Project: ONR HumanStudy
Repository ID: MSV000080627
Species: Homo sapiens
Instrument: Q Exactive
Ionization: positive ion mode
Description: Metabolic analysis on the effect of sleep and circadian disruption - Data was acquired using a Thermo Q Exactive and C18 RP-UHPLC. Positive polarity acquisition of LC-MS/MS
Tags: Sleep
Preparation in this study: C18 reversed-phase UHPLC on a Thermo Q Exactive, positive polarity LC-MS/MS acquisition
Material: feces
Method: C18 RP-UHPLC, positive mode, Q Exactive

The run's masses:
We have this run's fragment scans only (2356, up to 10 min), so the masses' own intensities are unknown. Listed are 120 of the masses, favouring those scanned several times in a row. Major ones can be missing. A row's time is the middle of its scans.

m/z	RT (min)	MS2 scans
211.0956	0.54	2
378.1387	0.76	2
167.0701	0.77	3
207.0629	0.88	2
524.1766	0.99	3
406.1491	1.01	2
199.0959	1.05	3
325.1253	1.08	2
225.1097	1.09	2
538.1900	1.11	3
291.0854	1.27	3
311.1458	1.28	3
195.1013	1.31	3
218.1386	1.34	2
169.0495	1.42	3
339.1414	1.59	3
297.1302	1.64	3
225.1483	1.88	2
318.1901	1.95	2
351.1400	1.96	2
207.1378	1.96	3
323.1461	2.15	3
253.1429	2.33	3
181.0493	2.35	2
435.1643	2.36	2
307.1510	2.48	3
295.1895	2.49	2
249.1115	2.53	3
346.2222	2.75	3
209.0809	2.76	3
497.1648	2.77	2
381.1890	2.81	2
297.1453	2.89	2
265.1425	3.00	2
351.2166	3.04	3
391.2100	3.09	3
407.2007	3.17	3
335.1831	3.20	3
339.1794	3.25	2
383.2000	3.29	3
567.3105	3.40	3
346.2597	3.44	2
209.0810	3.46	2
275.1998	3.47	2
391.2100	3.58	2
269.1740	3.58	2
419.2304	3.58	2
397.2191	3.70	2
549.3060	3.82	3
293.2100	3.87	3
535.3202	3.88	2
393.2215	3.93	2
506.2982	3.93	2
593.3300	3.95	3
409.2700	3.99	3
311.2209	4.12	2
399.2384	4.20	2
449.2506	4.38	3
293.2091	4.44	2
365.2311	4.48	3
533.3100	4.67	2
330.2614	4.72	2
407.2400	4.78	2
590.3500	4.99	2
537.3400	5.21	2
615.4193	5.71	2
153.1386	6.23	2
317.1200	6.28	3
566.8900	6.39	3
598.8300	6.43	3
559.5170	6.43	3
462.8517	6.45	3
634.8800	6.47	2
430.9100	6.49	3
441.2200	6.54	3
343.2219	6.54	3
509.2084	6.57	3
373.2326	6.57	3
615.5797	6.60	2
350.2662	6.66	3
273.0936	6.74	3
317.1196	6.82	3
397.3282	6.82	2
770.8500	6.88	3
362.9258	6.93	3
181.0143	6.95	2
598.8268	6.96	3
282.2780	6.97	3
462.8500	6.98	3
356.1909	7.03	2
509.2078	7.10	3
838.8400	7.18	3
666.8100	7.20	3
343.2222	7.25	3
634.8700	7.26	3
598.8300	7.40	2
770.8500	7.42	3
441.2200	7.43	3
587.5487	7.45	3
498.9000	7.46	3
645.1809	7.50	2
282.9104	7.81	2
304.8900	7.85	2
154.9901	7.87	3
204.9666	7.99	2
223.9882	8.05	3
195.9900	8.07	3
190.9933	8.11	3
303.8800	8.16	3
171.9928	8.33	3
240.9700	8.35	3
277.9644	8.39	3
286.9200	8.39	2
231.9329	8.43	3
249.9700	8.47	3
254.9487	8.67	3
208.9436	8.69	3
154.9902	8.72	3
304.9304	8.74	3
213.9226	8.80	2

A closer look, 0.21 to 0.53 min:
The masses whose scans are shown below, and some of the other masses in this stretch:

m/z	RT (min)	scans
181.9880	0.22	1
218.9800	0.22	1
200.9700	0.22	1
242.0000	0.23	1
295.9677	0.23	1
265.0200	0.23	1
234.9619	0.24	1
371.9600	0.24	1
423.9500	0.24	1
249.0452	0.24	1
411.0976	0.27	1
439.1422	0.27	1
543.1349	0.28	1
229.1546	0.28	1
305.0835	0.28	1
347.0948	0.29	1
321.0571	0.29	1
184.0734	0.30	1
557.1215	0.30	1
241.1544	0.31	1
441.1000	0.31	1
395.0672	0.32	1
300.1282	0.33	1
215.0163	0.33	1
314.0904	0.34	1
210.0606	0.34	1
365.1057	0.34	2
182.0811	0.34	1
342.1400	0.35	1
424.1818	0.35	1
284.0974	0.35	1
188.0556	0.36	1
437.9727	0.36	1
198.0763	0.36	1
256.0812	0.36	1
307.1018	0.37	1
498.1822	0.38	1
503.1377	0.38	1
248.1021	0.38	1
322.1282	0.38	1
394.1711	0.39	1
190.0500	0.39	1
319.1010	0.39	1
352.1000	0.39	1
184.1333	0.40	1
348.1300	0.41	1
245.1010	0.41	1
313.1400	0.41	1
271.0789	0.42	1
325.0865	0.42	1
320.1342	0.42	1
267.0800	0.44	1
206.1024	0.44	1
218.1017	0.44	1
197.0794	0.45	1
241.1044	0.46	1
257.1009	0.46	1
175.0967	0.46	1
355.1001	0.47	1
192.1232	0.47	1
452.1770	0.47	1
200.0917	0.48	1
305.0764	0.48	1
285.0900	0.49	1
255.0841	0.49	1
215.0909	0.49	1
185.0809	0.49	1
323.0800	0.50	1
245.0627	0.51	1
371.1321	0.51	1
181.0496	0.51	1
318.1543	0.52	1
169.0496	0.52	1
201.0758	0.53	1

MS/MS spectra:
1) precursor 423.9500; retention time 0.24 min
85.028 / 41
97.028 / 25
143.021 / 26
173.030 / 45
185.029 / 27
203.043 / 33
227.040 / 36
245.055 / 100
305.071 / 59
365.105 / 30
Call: By mass alone: 85.028 C4H5O2+.

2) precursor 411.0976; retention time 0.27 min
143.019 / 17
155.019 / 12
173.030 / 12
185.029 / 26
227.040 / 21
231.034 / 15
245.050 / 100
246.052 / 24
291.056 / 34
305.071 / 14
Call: Neutral losses: C6H12O6 to 231.034. Tentative formulas, best first: C16H19N4O7S+, score 0.17; C19H20N2NaO5S+, score 0.10.

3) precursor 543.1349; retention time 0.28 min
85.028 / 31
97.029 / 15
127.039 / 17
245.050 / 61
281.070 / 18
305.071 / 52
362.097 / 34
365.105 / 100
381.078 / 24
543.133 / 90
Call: By mass alone: 85.028 C4H5O2+.

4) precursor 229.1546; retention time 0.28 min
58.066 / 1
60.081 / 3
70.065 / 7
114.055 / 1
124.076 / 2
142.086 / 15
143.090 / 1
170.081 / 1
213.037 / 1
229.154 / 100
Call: Likely Tmap, CC(C(=O)N1CCCC1C(=O)[O-])[N+](C)(C)C (C11H21N2O3, [M]+). Likely class: Carboxylic acids and derivatives.
Peak assignments: 229.154 C11H21N2O3+ precursor | 170.081 C8H12NO3+ | 142.086 C7H12NO2+ | 124.076 C7H10NO+ | 114.055 C5H8NO2+ | 70.065 C4H8N+ pyrrolinium (proline/pyrrolidine immonium) | 60.081 C3H10N+ protonated trimethylamine | 58.066 C3H8N+
Possible structures for C11H20N2O3 [M]+ (probability): Tmap, CC(C(=O)N1CCCC1C(=O)[O-])[N+](C)(C)C: 0.71 | other: 0.29

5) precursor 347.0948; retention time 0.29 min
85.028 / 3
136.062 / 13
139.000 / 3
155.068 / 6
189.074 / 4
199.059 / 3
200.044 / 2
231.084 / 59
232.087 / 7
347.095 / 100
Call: Tentative composition C12H20NaO10+.
Peak assignments: 347.095 C12H20NaO10+ precursor | 231.084 C8H16NaO6+ | 189.074 C6H14NaO5+ | 155.068 C6H12NaO3+ | 139.000 C4H4NaO4+ | 85.028 C4H5O2+

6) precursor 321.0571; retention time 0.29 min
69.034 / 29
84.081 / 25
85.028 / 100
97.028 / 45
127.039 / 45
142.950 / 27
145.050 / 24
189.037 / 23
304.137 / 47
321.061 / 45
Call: By mass alone: 85.028 C4H5O2+, 84.081 C5H10N+. Commonly read as 84.081 (lysine or pipecolate immonium), though other structures fit.

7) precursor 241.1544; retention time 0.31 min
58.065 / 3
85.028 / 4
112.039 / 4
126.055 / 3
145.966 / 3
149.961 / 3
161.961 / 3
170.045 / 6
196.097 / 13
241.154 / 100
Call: Tentative composition C12H21N2O3+.

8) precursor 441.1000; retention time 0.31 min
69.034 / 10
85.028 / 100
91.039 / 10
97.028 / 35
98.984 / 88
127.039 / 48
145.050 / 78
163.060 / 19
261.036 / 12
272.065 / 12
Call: Likely formula C12H25O15P ([M+H]+, ion C12H26O15P+).
Peak assignments: 261.036 C6H14O9P+ | 163.060 C6H11O5+ | 145.050 C6H9O4+ | 127.039 C6H7O3+ | 98.984 H4O4P+ | 97.028 C5H5O2+ | 91.039 C3H7O3+ | 85.028 C4H5O2+ | 69.034 C4H5O+

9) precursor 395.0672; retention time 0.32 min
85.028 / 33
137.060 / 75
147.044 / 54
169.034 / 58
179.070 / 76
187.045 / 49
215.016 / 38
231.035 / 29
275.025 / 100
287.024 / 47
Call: By mass alone: 85.028 C4H5O2+.

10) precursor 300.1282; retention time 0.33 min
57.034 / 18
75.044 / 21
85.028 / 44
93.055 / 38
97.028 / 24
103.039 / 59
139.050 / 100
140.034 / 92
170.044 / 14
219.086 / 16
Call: By mass alone: 140.034 C6H6NO3+, 103.039 C4H7O3+, 93.055 C3H9O3+, 85.028 C4H5O2+, 75.044 C3H7O2+, 57.034 C3H5O+.

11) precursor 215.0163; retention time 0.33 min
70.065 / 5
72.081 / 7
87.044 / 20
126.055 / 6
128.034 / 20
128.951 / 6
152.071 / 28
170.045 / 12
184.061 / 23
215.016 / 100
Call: By mass alone: 87.044 C4H7O2+.

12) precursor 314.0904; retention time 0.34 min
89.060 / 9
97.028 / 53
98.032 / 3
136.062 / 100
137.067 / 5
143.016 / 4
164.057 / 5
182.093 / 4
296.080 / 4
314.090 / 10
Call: Likely 5'-Deoxy-5'-(methylsulfinyl)adenosine, C[S+]([O-])CC1OC(n2cnc3c(N)ncnc32)C(O)C1O (C11H15N5O4S, [M+H]+). Likely class: 5'-deoxyribonucleosides.
Peak assignments: 314.090 C11H16N5O4S+ precursor | 296.080 C11H14N5O3S+ | 164.057 C6H6N5O+ | 136.062 C5H6N5+ protonated adenine | 97.028 C5H5O2+ | 89.060 C4H9O2+
Possible structures for C11H15N5O4S [M+H]+ (probability): 5'-Deoxy-5'-(methylsulfinyl)adenosine, C[S+]([O-])CC1OC(n2cnc3c(N)ncnc32)C(O)C1O: 0.71 | other: 0.29

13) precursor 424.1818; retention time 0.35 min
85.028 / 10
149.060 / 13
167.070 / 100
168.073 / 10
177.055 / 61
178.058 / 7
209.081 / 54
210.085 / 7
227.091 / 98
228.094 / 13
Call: Likely formula C17H26O11 ([M+NH4]+, ion C17H30NO11+).
Peak assignments: 227.091 C11H15O5+ | 209.081 C11H13O4+ | 177.055 C10H9O3+ | 167.070 C9H11O3+ | 149.060 C9H9O2+ | 85.028 C4H5O2+
Possible structures for C17H26O11 [M+NH4]+ (probability): COc1cc(C(O)C(O)CO)cc(OC)c1OC1OC(CO)C(O)C(O)C1O: 0.15 | COc1cc(C(O)C(CO)OC2OC(CO)C(O)C(O)C2O)cc(OC)c1O: 0.13 | COc1cc(C(OC2OC(CO)C(O)C(O)C2O)C(O)CO)cc(OC)c1O: 0.12 | COc1cc(C(O)C(O)COC2OC(CO)C(O)C(O)C2O)cc(OC)c1O: 0.03 | other: 0.57

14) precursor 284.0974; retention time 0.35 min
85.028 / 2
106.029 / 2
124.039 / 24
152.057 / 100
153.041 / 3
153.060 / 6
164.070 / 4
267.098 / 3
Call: Likely formula C10H13N5O5 ([M+H]+, ion C10H14N5O5+).
Peak assignments: 152.057 C5H6N5O+ | 124.039 C6H6NO2+
Possible structures for C10H13N5O5 [M+H]+ (probability): Crotonoside, Nc1nc(O)nc2c1ncn2C1OC(CO)C(O)C1O: 0.10 | Guanosine, Nc1nc2c(ncn2C2OC(CO)C(O)C2O)c(=O)[nH]1: 0.05 | other: 0.85

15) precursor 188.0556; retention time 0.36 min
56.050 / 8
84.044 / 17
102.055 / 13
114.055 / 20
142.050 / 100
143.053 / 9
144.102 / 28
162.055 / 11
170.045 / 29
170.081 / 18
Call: Ion formula C7H10NO5+; adduct and structure open. Likely class: Carboxylic acids and derivatives.
Peak assignments: 170.045 C7H8NO4+ | 142.050 C6H8NO3+ | 114.055 C5H8NO2+ | 102.055 C4H8NO2+ | 84.044 C4H6NO+ | 56.050 C3H6N+
Possible structures (probability): Macpca, O=C(O)CC(=O)NC1(C(=O)O)CC1 as [M+H]+: 0.23 | CC(O)C(NC(=O)CC(=O)O)C(=O)O as [M+H-H2O]+ (in silico): 0.03 | other: 0.74

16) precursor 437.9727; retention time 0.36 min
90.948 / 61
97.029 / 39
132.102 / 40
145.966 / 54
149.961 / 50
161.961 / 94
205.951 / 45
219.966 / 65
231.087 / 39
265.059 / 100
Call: Reads as inorganic or metal-containing ion. This scan alone may not settle the call.

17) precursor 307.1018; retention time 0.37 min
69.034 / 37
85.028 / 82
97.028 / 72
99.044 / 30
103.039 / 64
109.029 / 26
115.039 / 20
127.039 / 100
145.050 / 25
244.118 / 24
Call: Ion formula C12H19O9+; adduct and structure open.
Peak assignments: 145.050 C6H9O4+ | 127.039 C6H7O3+ | 115.039 C5H7O3+ | 109.029 C6H5O2+ | 103.039 C4H7O3+ | 99.044 C5H7O2+ | 97.028 C5H5O2+ | 85.028 C4H5O2+ | 69.034 C4H5O+

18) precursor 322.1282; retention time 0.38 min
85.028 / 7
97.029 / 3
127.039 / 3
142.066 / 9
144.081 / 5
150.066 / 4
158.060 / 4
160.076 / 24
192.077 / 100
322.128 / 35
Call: Likely formula C16H19NO6 ([M+H]+, ion C16H20NO6+). This scan alone may not settle the call.
Peak assignments: 322.128 C16H20NO6+ precursor | 160.076 C10H10NO+ | 158.060 C10H8NO+ | 144.081 C10H10N+ | 142.066 C10H8N+ | 85.028 C4H5O2+

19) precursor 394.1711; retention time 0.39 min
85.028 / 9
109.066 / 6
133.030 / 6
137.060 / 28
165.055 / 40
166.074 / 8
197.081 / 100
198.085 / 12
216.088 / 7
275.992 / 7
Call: Likely formula C16H24O10 ([M+NH4]+, ion C16H28NO10+).
Peak assignments: 216.088 C9H14NO5+ | 197.081 C10H13O4+ | 165.055 C9H9O3+ | 137.060 C8H9O2+ | 109.066 C7H9O+ | 85.028 C4H5O2+
Possible structures for C16H24O10 [M+NH4]+ (probability): Guaiacylglycerol 2-glucoside, COc1cc(C(O)C(CO)OC2OC(CO)C(O)C(O)C2O)ccc1O: 0.06 | COc1cc(C(O)C(O)CO)ccc1OC1OC(CO)C(O)C(O)C1O: 0.06 | other: 0.88

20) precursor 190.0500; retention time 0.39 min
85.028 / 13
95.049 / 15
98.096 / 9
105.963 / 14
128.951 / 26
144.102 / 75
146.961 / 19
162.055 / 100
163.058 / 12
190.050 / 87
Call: Likely formula C10H7NO3 ([M+H]+, ion C10H8NO3+).

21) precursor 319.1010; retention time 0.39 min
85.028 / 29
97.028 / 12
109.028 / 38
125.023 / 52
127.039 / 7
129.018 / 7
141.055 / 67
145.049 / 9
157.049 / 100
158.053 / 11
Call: Neutral losses: C6H10O5 to 157.049. Tentative formulas, best first: C13H19O9+, score 0.52. If C13H19O9+: peaks explained: 157.049 C7H9O4+, 145.049 C6H9O4+, 141.055 C7H9O3+, 129.018 C5H5O4+, 127.039 C6H7O3+, 125.023 C6H5O3+, 109.028 C6H5O2+, 97.028 C5H5O2+, 85.028 C4H5O2+. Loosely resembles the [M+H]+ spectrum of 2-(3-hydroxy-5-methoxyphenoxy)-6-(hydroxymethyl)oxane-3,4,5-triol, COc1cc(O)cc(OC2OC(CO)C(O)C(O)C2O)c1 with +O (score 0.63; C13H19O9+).

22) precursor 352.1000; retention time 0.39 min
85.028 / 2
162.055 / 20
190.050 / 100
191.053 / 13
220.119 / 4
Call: Tentative composition C16H18NO8+. This scan alone may not settle the call.
Peak assignments: 190.050 C10H8NO3+ | 162.055 C9H8NO2+

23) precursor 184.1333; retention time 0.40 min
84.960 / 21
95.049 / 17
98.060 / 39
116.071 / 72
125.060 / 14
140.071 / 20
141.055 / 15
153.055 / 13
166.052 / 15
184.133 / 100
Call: Likely formula C10H17NO2 ([M+H]+, ion C10H18NO2+).
Peak assignments: 184.133 C10H18NO2+ precursor | 140.071 C7H10NO2+ | 125.060 C7H9O2+ | 116.071 C5H10NO2+ | 98.060 C5H8NO+ | 95.049 C6H7O+

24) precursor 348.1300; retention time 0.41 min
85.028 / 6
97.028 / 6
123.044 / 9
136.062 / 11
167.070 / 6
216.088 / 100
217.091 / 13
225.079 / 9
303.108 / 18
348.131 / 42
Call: [M+H]+ of C15H17N5O5; probably Kinetin Riboside, OCC1OC(n2cnc3c(NCc4ccco4)ncnc32)C(O)C1O or a near isomer.
Peak assignments: 348.131 C15H18N5O5+ precursor | 303.108 C14H15N4O4+ | 216.088 C10H10N5O+ | 167.070 C9H11O3+ | 136.062 C5H6N5+ | 123.044 C7H7O2+ | 97.028 C5H5O2+ | 85.028 C4H5O2+
Possible structures for C15H17N5O5 [M+H]+ (probability): Kinetin Riboside, OCC1OC(n2cnc3c(NCc4ccco4)ncnc32)C(O)C1O: 0.37 | other: 0.63

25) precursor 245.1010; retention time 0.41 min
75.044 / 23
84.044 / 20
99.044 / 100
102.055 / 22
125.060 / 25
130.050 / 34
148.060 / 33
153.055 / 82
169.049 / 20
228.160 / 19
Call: Tentative composition C11H17O6+.
Peak assignments: 169.049 C8H9O4+ | 153.055 C8H9O3+ | 125.060 C7H9O2+ | 99.044 C5H7O2+ | 75.044 C3H7O2+

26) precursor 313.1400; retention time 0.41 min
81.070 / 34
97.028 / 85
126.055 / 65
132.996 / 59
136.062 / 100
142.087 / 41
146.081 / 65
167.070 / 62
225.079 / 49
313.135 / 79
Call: By mass alone: 146.081 C6H12NO3+, 81.070 C6H9+. Tentative formulas, best first: C14H21N2O6+, score 0.10.

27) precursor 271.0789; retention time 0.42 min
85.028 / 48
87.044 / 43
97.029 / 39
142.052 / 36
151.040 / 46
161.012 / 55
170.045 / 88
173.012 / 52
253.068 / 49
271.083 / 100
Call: Neutral losses: H2O to 253.068. By mass alone: 97.029 C5H5O2+, 87.044 C4H7O2+, 85.028 C4H5O2+.

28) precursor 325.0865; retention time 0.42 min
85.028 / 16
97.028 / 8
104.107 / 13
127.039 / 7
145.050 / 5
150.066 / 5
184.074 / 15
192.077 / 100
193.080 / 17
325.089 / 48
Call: Tentative composition C13H18NaO8+.
Peak assignments: 325.089 C13H18NaO8+ precursor | 145.050 C6H9O4+ | 127.039 C6H7O3+ | 97.028 C5H5O2+ | 85.028 C4H5O2+

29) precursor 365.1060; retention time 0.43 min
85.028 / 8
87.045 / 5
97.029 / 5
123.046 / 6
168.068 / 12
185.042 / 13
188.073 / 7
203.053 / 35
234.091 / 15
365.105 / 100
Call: Likely formula C12H22O11 ([M+Na]+, ion C12H22NaO11+). This scan alone may not settle the call.
Peak assignments: 365.105 C12H22NaO11+ precursor | 203.053 C6H12NaO6+ | 185.042 C6H10NaO5+ | 97.029 C5H5O2+ | 87.045 C4H7O2+ | 85.028 C4H5O2+

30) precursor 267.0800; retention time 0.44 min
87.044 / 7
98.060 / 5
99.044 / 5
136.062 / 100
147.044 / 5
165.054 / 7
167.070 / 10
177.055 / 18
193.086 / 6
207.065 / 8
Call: Tentative formulas, best first: C12H15N2O3S+, score 0.72. Top candidate: [M+H]+ of C12H14N2O3S. If C12H15N2O3S+: peaks explained: 193.086 C11H13O3+, 177.055 C10H9O3+, 167.070 C9H11O3+, 165.054 C9H9O3+, 147.044 C9H7O2+, 99.044 C5H7O2+, 98.060 C5H8NO+, 87.044 C4H7O2+.

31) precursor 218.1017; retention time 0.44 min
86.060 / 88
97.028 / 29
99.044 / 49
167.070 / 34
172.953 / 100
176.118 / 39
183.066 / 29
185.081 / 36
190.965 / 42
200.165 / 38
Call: Tentative composition C9H16NO5+. This scan alone may not settle the call.

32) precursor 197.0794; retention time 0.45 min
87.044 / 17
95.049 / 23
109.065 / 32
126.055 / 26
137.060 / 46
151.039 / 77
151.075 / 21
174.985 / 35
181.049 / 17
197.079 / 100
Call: Ion formula C8H14NaO4+; adduct and structure open. Another ion of the same compound would help confirm this.

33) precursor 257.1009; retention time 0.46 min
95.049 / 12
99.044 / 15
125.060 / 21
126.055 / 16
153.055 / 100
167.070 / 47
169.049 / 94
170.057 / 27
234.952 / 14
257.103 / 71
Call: Likely formula C12H16O6 ([M+H]+, ion C12H17O6+).
Peak assignments: 257.103 C12H17O6+ precursor | 169.049 C8H9O4+ | 167.070 C9H11O3+ | 153.055 C8H9O3+ | 125.060 C7H9O2+ | 99.044 C5H7O2+ | 95.049 C6H7O+

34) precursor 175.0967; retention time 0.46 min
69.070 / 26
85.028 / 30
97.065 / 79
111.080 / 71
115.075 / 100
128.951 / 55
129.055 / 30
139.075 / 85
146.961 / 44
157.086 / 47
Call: Likely formula C8H14O4 ([M+H]+, ion C8H15O4+).
Peak assignments: 157.086 C8H13O3+ | 139.075 C8H11O2+ | 129.055 C6H9O3+ | 115.075 C6H11O2+ | 111.080 C7H11O+ | 97.065 C6H9O+ | 85.028 C4H5O2+ | 69.070 C5H9+

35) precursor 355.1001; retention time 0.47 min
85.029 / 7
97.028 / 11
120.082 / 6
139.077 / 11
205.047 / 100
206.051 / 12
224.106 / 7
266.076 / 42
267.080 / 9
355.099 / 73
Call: By mass alone: 85.029 C4H5O2+.

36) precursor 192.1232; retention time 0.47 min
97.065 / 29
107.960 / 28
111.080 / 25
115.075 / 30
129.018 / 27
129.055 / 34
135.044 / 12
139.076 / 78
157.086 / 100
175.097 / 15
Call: Elutes with scan 34, and the two masses fit one molecule, C8H14O4, as [M+H]+ there and [M+NH4]+ here. That would make the ion C8H18NO4+.
Peak assignments: 175.097 C8H15O4+ | 157.086 C8H13O3+ | 139.076 C8H11O2+ | 129.055 C6H9O3+ | 115.075 C6H11O2+ | 111.080 C7H11O+ | 97.065 C6H9O+

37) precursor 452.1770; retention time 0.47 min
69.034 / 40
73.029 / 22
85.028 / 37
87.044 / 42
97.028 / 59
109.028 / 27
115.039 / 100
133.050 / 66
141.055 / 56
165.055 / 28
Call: Tentatively COc1cc(OC2OC(COC3OCC(O)(CO)C3O)C(O)C(O)C2O)ccc1O or a related isomer (C18H26O12, [M+NH4]+).
Peak assignments: 165.055 C9H9O3+ | 141.055 C7H9O3+ | 133.050 C5H9O4+ | 115.039 C5H7O3+ | 109.028 C6H5O2+ | 97.028 C5H5O2+ | 87.044 C4H7O2+ | 85.028 C4H5O2+ | 73.029 C3H5O2+ | 69.034 C4H5O+
Possible structures for C18H26O12 [M+NH4]+ (probability): COc1cc(OC2OC(COC3OCC(O)(CO)C3O)C(O)C(O)C2O)ccc1O: 0.32 | COc1cc(OC2OC(CO)C(O)C(O)C2OC2OCC(O)(CO)C2O)ccc1O: 0.05 | other: 0.63

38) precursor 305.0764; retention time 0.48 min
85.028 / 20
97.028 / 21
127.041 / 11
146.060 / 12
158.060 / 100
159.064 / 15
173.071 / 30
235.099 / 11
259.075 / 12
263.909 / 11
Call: Tentative formulas, best first: C14H13N2O6+, score 0.51. Top candidate: [M+H]+ of C14H12N2O6. If C14H13N2O6+: assigned product ions: 173.071 C10H9N2O+, 158.060 C10H8NO+, 146.060 C9H8NO+, 97.028 C5H5O2+, 85.028 C4H5O2+.

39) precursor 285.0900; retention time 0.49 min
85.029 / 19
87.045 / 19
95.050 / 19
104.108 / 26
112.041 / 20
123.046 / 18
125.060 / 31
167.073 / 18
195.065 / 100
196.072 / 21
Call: By mass alone: 104.108 C5H14NO+, 95.050 C6H7O+, 87.045 C4H7O2+, 85.029 C4H5O2+. Commonly read as 104.108 (choline), though other structures fit.

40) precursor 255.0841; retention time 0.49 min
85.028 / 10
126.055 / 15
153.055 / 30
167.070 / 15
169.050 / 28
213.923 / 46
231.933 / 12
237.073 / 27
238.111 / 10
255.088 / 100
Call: Neutral losses: H2O to 237.073. By mass alone: 85.028 C4H5O2+.

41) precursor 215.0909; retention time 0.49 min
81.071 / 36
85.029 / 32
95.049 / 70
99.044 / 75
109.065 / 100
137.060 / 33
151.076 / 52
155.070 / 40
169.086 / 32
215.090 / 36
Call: Neutral losses: CH2O2 to 169.086, C2H4O2 to 155.070, CH2O2 + H2O to 151.076. By mass alone: 85.029 C4H5O2+, 81.071 C6H9+.

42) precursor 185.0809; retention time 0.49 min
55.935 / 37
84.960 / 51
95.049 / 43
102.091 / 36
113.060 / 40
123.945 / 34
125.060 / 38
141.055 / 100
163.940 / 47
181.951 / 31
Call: Likely formula C9H12O4 ([M+H]+, ion C9H13O4+).
Peak assignments: 141.055 C7H9O3+ | 125.060 C7H9O2+ | 113.060 C6H9O2+ | 95.049 C6H7O+

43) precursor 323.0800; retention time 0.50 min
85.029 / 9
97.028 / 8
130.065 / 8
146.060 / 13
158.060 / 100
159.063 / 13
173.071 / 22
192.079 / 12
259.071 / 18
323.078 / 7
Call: By mass alone: 130.065 C9H8N+, 85.029 C4H5O2+. Tentative formulas, best first: C13H15N4O4S+, score 0.41.

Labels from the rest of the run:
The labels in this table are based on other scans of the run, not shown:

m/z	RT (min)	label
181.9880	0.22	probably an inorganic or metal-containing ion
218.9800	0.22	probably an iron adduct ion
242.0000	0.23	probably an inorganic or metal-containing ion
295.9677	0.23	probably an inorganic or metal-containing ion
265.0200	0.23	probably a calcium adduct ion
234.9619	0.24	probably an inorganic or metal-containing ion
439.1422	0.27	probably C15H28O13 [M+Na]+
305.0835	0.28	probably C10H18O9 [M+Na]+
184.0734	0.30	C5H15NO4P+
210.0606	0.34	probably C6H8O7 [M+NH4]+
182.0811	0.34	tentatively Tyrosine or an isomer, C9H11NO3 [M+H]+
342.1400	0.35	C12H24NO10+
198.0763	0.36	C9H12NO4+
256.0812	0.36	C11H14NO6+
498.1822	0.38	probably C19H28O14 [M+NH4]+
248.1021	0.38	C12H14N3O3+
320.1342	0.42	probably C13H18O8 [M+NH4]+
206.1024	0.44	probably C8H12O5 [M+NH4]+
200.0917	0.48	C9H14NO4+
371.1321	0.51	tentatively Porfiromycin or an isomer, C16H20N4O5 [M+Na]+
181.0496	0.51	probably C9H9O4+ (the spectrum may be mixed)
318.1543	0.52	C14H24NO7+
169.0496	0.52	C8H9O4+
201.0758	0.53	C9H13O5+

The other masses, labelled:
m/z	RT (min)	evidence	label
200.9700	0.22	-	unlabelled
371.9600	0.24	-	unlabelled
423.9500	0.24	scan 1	unlabelled
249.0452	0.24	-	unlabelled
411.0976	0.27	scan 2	unlabelled
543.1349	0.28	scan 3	unlabelled
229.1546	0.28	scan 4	likely Tmap, C11H21N2O3 [M]+
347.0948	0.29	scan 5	tentatively C12H20NaO10+
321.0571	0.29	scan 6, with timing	probably [M+K]+ of the molecule that gives 305.0835 (C10H18O9)
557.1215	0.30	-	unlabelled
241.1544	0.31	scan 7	tentatively C12H21N2O3+
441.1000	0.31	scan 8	probably C12H25O15P [M+H]+
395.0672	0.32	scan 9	unlabelled
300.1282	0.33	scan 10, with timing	probably [M+NH4]+ of the molecule that gives 305.0835 (C10H18O9)
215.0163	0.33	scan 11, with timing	probably [M+Na]+ of the molecule that gives 210.0606 (C6H8O7)
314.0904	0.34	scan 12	likely 5'-Deoxy-5'-(methylsulfinyl)adenosine, C11H15N5O4S [M+H]+
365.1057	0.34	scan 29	probably C12H22O11 [M+Na]+
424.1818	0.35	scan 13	probably C17H26O11 [M+NH4]+
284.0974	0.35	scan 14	probably C10H13N5O5 [M+H]+
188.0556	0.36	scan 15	C7H10NO5+
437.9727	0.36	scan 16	probably an inorganic or metal-containing ion
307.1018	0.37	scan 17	C12H19O9+
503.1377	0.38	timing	probably [M+Na]+ of the molecule that gives 498.1822 (C19H28O14)
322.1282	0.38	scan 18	probably C16H19NO6 [M+H]+
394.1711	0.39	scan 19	probably C16H24O10 [M+NH4]+
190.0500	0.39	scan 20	probably C10H7NO3 [M+H]+
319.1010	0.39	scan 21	unlabelled
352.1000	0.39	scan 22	tentatively C16H18NO8+
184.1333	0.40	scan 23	probably C10H17NO2 [M+H]+
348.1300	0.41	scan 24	likely Kinetin Riboside or an isomer, C15H17N5O5 [M+H]+
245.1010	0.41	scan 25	tentatively C11H17O6+
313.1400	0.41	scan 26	unlabelled
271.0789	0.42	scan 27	unlabelled
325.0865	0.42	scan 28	tentatively C13H18NaO8+
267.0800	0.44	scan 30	unlabelled
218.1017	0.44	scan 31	tentatively C9H16NO5+
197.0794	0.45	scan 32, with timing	probably [M+Na]+ of the molecule that gives 175.0967 (C8H14O4)
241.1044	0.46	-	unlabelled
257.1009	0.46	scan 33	probably C12H16O6 [M+H]+
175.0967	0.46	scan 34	probably C8H14O4 [M+H]+
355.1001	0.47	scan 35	unlabelled
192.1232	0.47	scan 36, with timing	probably [M+NH4]+ of the molecule that gives 175.0967 (C8H14O4)
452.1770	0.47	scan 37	tentatively COc1cc(OC2OC(COC3OCC(O)(CO)C3O)C(O)C(O)C2O)ccc1O or an isomer, C18H26O12 [M+NH4]+
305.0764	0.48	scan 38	unlabelled
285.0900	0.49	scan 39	unlabelled
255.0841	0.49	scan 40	unlabelled
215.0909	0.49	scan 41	unlabelled
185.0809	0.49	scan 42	probably C9H12O4 [M+H]+
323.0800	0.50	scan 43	unlabelled
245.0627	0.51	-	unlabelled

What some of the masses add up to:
- At 0.28 min, 3 masses probably come from one molecule, C10H18O9: 305.0835 [M+Na]+, 300.1282 [M+NH4]+ and 321.0571 [M+K]+.
- At 0.34 min, 2 masses probably come from one molecule, C6H8O7: 210.0606 [M+NH4]+ and 215.0163 [M+Na]+.
- At 0.38 min, 2 masses probably come from one molecule, C19H28O14: 498.1822 [M+NH4]+ and 503.1377 [M+Na]+.
- At 0.46 min, 3 masses probably come from one molecule, C8H14O4: 175.0967 [M+H]+, 197.0794 [M+Na]+ and 192.1232 [M+NH4]+.